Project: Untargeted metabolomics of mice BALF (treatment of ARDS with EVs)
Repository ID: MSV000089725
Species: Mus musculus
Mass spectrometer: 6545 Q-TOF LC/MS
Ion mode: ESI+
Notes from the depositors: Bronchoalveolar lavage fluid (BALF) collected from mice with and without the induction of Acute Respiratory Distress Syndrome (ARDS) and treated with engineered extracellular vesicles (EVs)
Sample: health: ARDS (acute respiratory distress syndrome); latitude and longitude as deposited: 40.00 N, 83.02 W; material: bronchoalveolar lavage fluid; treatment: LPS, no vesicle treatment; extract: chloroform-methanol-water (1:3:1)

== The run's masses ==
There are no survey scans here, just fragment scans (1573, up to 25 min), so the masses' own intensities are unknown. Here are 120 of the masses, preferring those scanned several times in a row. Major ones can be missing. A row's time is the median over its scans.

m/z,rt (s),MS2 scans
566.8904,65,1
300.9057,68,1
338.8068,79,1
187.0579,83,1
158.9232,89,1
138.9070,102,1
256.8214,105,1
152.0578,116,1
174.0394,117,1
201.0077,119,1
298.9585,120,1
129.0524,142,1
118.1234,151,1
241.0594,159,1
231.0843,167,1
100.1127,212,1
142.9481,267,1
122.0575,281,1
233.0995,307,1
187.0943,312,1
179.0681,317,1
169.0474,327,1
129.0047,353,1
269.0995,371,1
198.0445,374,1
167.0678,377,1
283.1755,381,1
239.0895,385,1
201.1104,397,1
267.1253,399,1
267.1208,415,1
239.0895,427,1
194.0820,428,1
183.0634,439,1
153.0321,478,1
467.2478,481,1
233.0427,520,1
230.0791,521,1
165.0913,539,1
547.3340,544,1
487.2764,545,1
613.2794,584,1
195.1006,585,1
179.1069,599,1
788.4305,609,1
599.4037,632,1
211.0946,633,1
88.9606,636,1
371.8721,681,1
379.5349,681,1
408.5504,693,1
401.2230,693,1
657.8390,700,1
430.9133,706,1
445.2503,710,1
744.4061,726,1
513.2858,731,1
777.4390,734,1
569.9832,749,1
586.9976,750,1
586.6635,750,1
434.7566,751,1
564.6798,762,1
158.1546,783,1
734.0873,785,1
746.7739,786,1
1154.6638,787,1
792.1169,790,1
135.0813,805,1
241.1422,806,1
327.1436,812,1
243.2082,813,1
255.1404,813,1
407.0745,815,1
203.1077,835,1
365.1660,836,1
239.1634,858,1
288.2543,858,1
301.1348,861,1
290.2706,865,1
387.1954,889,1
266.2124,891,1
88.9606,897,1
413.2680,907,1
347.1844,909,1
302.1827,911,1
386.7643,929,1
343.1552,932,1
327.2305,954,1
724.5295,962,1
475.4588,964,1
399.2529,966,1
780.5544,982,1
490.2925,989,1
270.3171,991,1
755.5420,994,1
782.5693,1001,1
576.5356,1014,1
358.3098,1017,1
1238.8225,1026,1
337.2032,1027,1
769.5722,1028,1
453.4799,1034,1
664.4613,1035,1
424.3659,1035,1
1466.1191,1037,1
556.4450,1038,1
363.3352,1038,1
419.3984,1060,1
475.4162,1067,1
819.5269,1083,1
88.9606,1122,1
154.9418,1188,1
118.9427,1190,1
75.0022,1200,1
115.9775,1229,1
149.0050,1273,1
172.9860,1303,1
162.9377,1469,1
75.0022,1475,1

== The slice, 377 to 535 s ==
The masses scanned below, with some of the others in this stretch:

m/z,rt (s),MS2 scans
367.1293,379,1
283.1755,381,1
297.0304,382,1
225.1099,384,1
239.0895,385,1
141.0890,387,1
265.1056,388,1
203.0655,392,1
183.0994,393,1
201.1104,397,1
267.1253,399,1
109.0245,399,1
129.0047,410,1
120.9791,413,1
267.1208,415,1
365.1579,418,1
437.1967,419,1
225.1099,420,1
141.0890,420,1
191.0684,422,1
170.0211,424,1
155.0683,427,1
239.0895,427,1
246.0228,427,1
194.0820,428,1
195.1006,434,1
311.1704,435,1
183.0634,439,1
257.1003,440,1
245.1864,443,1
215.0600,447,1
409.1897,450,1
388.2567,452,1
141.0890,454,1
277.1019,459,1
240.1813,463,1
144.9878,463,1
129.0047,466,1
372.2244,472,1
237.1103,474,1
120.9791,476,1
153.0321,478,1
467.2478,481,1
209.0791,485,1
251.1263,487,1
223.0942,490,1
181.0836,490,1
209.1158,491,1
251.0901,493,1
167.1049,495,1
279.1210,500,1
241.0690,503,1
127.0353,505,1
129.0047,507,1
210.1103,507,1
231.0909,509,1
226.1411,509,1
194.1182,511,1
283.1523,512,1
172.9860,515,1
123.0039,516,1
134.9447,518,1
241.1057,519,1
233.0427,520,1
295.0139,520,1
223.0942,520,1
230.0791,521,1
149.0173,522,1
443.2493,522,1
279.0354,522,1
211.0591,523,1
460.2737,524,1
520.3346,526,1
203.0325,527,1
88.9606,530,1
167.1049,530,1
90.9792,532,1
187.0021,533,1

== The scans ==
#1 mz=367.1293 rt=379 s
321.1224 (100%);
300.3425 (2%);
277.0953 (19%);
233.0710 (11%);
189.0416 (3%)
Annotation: Precursor loses CH2O2 to 321.1224. Tentative formulas, best first: C20H19N2O5+, score 0.78. If right, neutral C20H18N2O5, [M+H]+. Assuming C20H19N2O5+: fragments: 321.1224 C19H17N2O3+, 233.0710 C15H9N2O+. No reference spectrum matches.

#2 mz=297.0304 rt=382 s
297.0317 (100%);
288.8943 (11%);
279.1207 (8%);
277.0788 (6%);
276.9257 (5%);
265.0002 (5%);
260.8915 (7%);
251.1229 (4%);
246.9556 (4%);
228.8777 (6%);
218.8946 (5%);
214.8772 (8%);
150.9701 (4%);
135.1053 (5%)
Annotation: Tentative composition C13H10N2NaO3S+. This ion alone may not settle the call.

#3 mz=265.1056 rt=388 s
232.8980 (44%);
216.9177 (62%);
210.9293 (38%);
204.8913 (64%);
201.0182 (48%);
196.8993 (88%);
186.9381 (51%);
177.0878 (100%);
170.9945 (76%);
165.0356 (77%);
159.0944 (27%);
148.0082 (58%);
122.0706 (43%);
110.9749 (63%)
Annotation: Formula: undetermined. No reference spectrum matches.

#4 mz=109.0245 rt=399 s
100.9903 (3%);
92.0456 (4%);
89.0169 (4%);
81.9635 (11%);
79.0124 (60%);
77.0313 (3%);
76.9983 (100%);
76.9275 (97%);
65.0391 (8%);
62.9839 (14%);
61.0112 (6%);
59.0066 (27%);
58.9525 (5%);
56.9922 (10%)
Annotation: Precursor loses CH4O to 76.9983. Formula: undetermined. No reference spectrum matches.

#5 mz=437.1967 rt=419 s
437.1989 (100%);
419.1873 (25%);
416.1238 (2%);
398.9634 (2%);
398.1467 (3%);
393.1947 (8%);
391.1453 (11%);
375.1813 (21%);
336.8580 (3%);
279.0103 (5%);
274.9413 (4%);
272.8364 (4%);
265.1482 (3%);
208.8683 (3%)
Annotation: Precursor loses H2O to 419.1873. Tentative formulas, best first: C18H33N2O8S+, score 0.16; C21H30ClN4O4+, score 0.10. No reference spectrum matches.

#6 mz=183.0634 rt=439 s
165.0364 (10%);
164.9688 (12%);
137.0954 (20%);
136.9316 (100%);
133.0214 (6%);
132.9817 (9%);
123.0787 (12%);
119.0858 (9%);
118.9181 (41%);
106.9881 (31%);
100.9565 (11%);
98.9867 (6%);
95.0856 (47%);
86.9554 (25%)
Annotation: Formula: undetermined. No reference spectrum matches.

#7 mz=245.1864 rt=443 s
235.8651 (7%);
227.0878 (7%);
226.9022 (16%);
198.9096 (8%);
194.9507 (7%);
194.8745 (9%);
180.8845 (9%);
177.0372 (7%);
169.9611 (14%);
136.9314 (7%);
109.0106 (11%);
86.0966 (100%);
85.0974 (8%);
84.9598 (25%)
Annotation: C12H25N2O3+; most likely C12H24N2O3 as [M+H]+. No structure assigned. (p = 0.83). Likely class: Carboxylic acids and derivatives.
Peak formulas, by exact mass: 86.0966: C5H12N+
Ranked candidates for C12H24N2O3 [M+H]+: Leucylleucine, CC(C)CC(N)C(=O)NC(CC(C)C)C(=O)O, p=0.09; H-Leu-Ile-OH, CCC(C)C(NC(=O)C(N)CC(C)C)C(=O)O, p=0.04; not listed, p=0.87

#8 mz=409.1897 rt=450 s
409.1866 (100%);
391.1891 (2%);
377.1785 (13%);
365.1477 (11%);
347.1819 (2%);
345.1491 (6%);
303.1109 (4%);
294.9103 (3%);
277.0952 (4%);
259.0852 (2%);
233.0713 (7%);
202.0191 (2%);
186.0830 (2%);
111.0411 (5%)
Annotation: Formula: undetermined. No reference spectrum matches.

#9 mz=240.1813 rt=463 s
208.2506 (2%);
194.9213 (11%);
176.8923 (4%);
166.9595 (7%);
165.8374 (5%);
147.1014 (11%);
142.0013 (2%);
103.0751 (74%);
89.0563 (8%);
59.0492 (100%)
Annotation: Best structure, with high confidence: Tetraglyme, COCCOCCOCCOCCOC (C10H22O5, [M+NH4]+). (p = 0.96). Likely class: Organooxygen compounds.
Peak formulas, by exact mass: 147.1014: C7H15O3+ from *CCOCCOCCOC; 103.0751: C5H11O2+ from *CCOCCOC; 59.0492: C3H7O+
Ranked candidates for C10H22O5 [M+NH4]+: Tetraglyme, COCCOCCOCCOCCOC, p=0.96; not listed, p=0.04

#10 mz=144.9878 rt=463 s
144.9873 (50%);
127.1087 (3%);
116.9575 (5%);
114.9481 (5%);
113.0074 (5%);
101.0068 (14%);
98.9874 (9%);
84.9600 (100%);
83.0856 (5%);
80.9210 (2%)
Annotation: Reads as inorganic or metal-containing ion. (p = 0.80)

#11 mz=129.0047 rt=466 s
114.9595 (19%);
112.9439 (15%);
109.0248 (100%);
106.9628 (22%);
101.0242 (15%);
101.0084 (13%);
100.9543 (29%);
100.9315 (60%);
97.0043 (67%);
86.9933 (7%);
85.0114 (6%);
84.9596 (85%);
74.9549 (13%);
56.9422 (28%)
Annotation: Precursor loses CO to 101.0084. Formula: undetermined. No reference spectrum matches.

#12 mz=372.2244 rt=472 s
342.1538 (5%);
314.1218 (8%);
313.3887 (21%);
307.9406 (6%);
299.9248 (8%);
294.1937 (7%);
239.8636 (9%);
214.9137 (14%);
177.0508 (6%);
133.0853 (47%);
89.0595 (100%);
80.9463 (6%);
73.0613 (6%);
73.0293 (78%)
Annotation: Likely O=C(O)CCOCCOCCOCCOCCOCCOCCO (C15H30O9, [M+NH4]+). (p = 0.72).
Peak formulas, by exact mass: 294.1937: C13H28NO6+ loss of C2H6O3; 133.0853: C6H13O3+ from *CCOCCOCCO; 89.0595: C4H9O2+ from *CCOCCO; 73.0293: C3H5O2+
Ranked candidates for C15H30O9 [M+NH4]+: O=C(O)CCOCCOCCOCCOCCOCCOCCO, p=0.72; not listed, p=0.28

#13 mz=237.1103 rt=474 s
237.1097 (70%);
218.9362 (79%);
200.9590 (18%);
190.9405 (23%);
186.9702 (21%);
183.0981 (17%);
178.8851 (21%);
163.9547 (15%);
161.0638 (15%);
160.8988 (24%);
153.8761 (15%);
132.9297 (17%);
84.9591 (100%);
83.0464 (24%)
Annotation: Formula: undetermined. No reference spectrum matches.

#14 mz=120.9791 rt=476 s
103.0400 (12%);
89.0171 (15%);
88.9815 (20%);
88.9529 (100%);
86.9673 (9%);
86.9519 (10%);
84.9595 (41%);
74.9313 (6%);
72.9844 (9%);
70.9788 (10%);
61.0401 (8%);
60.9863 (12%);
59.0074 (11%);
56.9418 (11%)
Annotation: Precursor loses CH4O to 88.9529. Formula: undetermined. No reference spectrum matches.

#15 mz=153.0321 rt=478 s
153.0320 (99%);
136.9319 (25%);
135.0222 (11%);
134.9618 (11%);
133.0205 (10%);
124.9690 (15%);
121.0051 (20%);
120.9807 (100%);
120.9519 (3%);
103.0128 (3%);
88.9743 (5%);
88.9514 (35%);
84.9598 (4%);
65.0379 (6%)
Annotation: Precursor loses H2O to 135.0222, CH4O to 121.0051. Formula: undetermined. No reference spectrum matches.

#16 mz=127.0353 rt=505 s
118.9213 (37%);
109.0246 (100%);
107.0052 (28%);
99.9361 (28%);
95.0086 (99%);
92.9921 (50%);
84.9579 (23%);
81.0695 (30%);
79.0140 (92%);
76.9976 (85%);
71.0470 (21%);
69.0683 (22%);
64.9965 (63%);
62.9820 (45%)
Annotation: Likely magnesium adduct ion: MgC3H7N2O2+. (p = 0.71)

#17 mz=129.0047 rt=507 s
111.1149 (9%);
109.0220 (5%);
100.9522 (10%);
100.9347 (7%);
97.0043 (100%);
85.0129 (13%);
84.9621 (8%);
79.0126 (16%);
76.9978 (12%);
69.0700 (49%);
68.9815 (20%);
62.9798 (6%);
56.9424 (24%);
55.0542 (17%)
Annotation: Formula: undetermined. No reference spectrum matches.

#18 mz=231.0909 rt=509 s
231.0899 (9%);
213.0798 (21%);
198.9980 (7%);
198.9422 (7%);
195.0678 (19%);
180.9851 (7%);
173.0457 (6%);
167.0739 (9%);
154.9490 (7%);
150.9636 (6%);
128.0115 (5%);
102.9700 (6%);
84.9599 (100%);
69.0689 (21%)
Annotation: Precursor loses H2O to 213.0798. Formula: undetermined. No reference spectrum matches.

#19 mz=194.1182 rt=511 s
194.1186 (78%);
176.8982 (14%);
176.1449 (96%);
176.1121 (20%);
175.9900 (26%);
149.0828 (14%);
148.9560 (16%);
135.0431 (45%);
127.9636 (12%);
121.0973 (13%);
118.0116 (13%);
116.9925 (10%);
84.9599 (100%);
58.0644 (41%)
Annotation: C11H16NO2+; most likely C11H15NO2 as [M+H]+. No structure assigned. Much of the strong signal is not assigned to this ion.

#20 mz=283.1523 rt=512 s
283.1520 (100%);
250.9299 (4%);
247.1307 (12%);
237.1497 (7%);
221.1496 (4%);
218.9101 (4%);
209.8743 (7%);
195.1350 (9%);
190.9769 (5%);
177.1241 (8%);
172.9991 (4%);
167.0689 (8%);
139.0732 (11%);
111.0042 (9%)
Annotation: Tentative composition C13H24NaO5+.

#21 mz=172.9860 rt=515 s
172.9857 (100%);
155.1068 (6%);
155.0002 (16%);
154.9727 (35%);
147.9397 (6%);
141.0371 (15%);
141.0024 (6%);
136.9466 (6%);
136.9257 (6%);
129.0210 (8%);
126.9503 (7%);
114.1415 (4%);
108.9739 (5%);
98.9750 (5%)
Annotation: Reads as inorganic or metal-containing ion. A better scan would help confirm this. (p = 0.74)

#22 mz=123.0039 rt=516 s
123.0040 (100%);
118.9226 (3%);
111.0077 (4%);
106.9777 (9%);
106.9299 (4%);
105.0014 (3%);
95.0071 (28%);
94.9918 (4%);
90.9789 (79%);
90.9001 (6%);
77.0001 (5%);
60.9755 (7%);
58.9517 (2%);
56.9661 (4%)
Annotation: Reads as inorganic or metal-containing ion. (p = 0.80)

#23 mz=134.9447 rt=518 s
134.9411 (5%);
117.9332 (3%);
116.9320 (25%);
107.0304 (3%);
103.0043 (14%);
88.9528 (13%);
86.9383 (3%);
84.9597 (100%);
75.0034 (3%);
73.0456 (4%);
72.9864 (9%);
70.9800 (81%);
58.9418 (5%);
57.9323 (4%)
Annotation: Reads as inorganic or metal-containing ion. (p = 0.80)

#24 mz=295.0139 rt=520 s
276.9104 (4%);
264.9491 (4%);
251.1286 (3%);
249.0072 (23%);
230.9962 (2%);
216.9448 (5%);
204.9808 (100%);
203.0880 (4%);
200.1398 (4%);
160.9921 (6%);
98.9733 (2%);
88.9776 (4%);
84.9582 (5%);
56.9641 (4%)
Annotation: Reads as inorganic or metal-containing ion. (p = 0.80)

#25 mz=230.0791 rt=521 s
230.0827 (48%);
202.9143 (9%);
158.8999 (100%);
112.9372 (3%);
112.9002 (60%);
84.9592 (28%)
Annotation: Tentative composition C11H13NNaO3+. This ion alone may not settle the call. Much of the strong signal is not assigned to this ion.

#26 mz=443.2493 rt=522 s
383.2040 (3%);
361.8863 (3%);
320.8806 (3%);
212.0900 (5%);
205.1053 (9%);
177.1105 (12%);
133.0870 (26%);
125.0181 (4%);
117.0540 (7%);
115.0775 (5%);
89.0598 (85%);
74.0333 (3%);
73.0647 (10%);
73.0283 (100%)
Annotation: C19H39O11+; most likely C19H38O11 as [M+H]+. No structure assigned. (p = 0.75).
Peak formulas, by exact mass: 133.0870: C6H13O3+; 117.0540: C5H9O3+; 89.0598: C4H9O2+; 73.0647: C4H9O+; 73.0283: C3H5O2+
Ranked candidates for C19H38O11 [M+H]+: O=COCCOCCOCCOCCOCCOCCOCCOCCOCCO (in silico), p=0.17; O=C(O)CCOCCOCCOCCOCCOCCOCCOCCOCCO, p=0.05; not listed, p=0.78

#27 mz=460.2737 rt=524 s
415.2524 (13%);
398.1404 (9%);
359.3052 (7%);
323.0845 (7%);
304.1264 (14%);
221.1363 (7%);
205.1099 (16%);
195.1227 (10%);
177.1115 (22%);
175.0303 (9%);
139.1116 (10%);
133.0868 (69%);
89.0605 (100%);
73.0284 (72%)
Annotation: Comes out with scan 26, and together they fit one molecule, C19H38O11, as [M+H]+ there and [M+NH4]+ here. The ion is then C19H42NO11+.
Peak formulas, by exact mass: 415.2524: C18H39O10+ loss of CH3NO; 304.1264: C9H22NO10+; 195.1227: C8H19O5+; 177.1115: C8H17O4+; 139.1116: C9H15O+; 133.0868: C6H13O3+; 89.0605: C4H9O2+; 73.0284: C3H5O2+
Ranked candidates for C19H38O11 [M+NH4]+: O=COCCOCCOCCOCCOCCOCCOCCOCCOCCO (in silico), p=0.21; not listed, p=0.79

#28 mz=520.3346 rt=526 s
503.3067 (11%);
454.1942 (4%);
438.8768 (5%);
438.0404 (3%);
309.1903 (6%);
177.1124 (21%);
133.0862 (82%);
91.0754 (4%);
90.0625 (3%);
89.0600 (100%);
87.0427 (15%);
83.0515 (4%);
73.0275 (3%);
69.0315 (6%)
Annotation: Best structure, with high confidence: undecaethylene glycol, OCCOCCOCCOCCOCCOCCOCCOCCOCCOCCOCCO (C22H46O12, [M+NH4]+). (p = 0.93).
Peak formulas, by exact mass: 503.3067: C22H47O12+ loss of NH3; 177.1124: C8H17O4+ from *CCOCCOCCOCCO; 133.0862: C6H13O3+ from *CCOCCOCCO; 91.0754: C4H11O2+ from *CCOCCO; 89.0600: C4H9O2+ from *CCOCCO
Ranked candidates for C22H46O12 [M+NH4]+: undecaethylene glycol, OCCOCCOCCOCCOCCOCCOCCOCCOCCOCCOCCO, p=0.93; not listed, p=0.07

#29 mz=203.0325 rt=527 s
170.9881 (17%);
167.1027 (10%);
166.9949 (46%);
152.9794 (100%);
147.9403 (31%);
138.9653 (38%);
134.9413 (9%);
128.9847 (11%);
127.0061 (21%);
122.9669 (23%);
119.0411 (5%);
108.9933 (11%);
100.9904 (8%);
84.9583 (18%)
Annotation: Reads as inorganic or metal-containing ion. (p = 0.80)

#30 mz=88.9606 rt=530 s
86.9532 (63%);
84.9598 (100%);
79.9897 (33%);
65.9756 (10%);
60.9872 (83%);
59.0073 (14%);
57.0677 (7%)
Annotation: Reads as inorganic or metal-containing ion. A better scan would help confirm this. (p = 0.67)

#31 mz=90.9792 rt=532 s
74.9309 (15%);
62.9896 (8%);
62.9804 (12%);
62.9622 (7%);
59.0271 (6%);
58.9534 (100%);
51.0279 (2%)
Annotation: Reads as inorganic or metal-containing ion. (p = 0.80)

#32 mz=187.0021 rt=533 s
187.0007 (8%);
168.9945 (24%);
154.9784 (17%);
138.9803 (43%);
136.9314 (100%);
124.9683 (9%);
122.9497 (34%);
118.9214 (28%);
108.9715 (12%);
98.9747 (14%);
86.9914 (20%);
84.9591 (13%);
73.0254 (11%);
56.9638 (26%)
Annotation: Reads as inorganic or metal-containing ion. (p = 0.80)

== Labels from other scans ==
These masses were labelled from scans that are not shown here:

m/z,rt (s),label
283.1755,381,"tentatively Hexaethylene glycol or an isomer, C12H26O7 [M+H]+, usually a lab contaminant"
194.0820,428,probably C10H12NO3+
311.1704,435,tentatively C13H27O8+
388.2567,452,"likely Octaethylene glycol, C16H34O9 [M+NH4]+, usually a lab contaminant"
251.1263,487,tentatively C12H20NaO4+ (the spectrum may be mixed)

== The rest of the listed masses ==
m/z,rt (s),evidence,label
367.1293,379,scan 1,unknown
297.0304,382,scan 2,tentatively C13H10N2NaO3S+
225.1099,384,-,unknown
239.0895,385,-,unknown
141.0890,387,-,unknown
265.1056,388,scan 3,unknown
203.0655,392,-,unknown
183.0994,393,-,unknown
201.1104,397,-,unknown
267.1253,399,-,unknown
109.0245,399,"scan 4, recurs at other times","unknown (perhaps background, or a peak's tail)"
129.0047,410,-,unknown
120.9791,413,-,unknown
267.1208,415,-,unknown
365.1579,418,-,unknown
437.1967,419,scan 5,unknown
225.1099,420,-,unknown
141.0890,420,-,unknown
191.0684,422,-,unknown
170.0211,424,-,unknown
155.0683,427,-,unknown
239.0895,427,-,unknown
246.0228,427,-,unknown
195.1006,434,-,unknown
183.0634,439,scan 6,unknown
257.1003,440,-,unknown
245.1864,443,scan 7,probably C12H24N2O3 [M+H]+
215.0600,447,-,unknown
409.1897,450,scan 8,unknown
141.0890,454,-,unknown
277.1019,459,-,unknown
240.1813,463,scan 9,"Tetraglyme, C10H22O5 [M+NH4]+, usually a lab contaminant"
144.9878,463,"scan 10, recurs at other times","probably an inorganic or metal-containing ion (perhaps background, or a peak's tail)"
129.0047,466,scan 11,unknown
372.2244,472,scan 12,"likely O=C(O)CCOCCOCCOCCOCCOCCOCCO, C15H30O9 [M+NH4]+, usually a lab contaminant"
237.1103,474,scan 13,unknown
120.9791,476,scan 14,unknown
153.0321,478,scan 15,unknown
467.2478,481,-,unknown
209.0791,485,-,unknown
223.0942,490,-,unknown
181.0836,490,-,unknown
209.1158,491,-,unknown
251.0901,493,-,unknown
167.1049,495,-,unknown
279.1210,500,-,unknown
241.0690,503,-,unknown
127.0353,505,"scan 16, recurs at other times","probably a magnesium adduct ion (perhaps background, or a peak's tail)"
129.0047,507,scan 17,unknown
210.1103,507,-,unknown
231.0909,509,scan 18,unknown
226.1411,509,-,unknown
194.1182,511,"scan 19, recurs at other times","probably C11H15NO2 [M+H]+ (the spectrum may be mixed) (perhaps background, or a peak's tail)"
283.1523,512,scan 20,tentatively C13H24NaO5+
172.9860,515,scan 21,probably an inorganic or metal-containing ion
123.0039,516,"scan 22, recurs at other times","probably an inorganic or metal-containing ion (perhaps background, or a peak's tail)"
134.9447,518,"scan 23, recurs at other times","probably an inorganic or metal-containing ion (perhaps background, or a peak's tail)"
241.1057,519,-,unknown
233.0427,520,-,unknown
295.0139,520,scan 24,probably an inorganic or metal-containing ion
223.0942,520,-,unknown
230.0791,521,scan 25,tentatively C11H13NNaO3+ (the spectrum may be mixed)
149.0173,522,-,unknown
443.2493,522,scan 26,probably C19H38O11 [M+H]+
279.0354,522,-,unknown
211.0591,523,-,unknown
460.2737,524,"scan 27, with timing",probably [M+NH4]+ of the molecule that gives 443.2493 (C19H38O11)
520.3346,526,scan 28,"undecaethylene glycol, C22H46O12 [M+NH4]+, usually a lab contaminant"
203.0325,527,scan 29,probably an inorganic or metal-containing ion
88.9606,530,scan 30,probably an inorganic or metal-containing ion
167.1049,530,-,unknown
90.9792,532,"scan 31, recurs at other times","probably an inorganic or metal-containing ion (perhaps background, or a peak's tail)"
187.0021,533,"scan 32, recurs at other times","probably an inorganic or metal-containing ion (perhaps background, or a peak's tail)"

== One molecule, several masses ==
- At 522 s, 2 masses probably come from one molecule, C19H38O11: 443.2493 [M+H]+ and 460.2737 [M+NH4]+.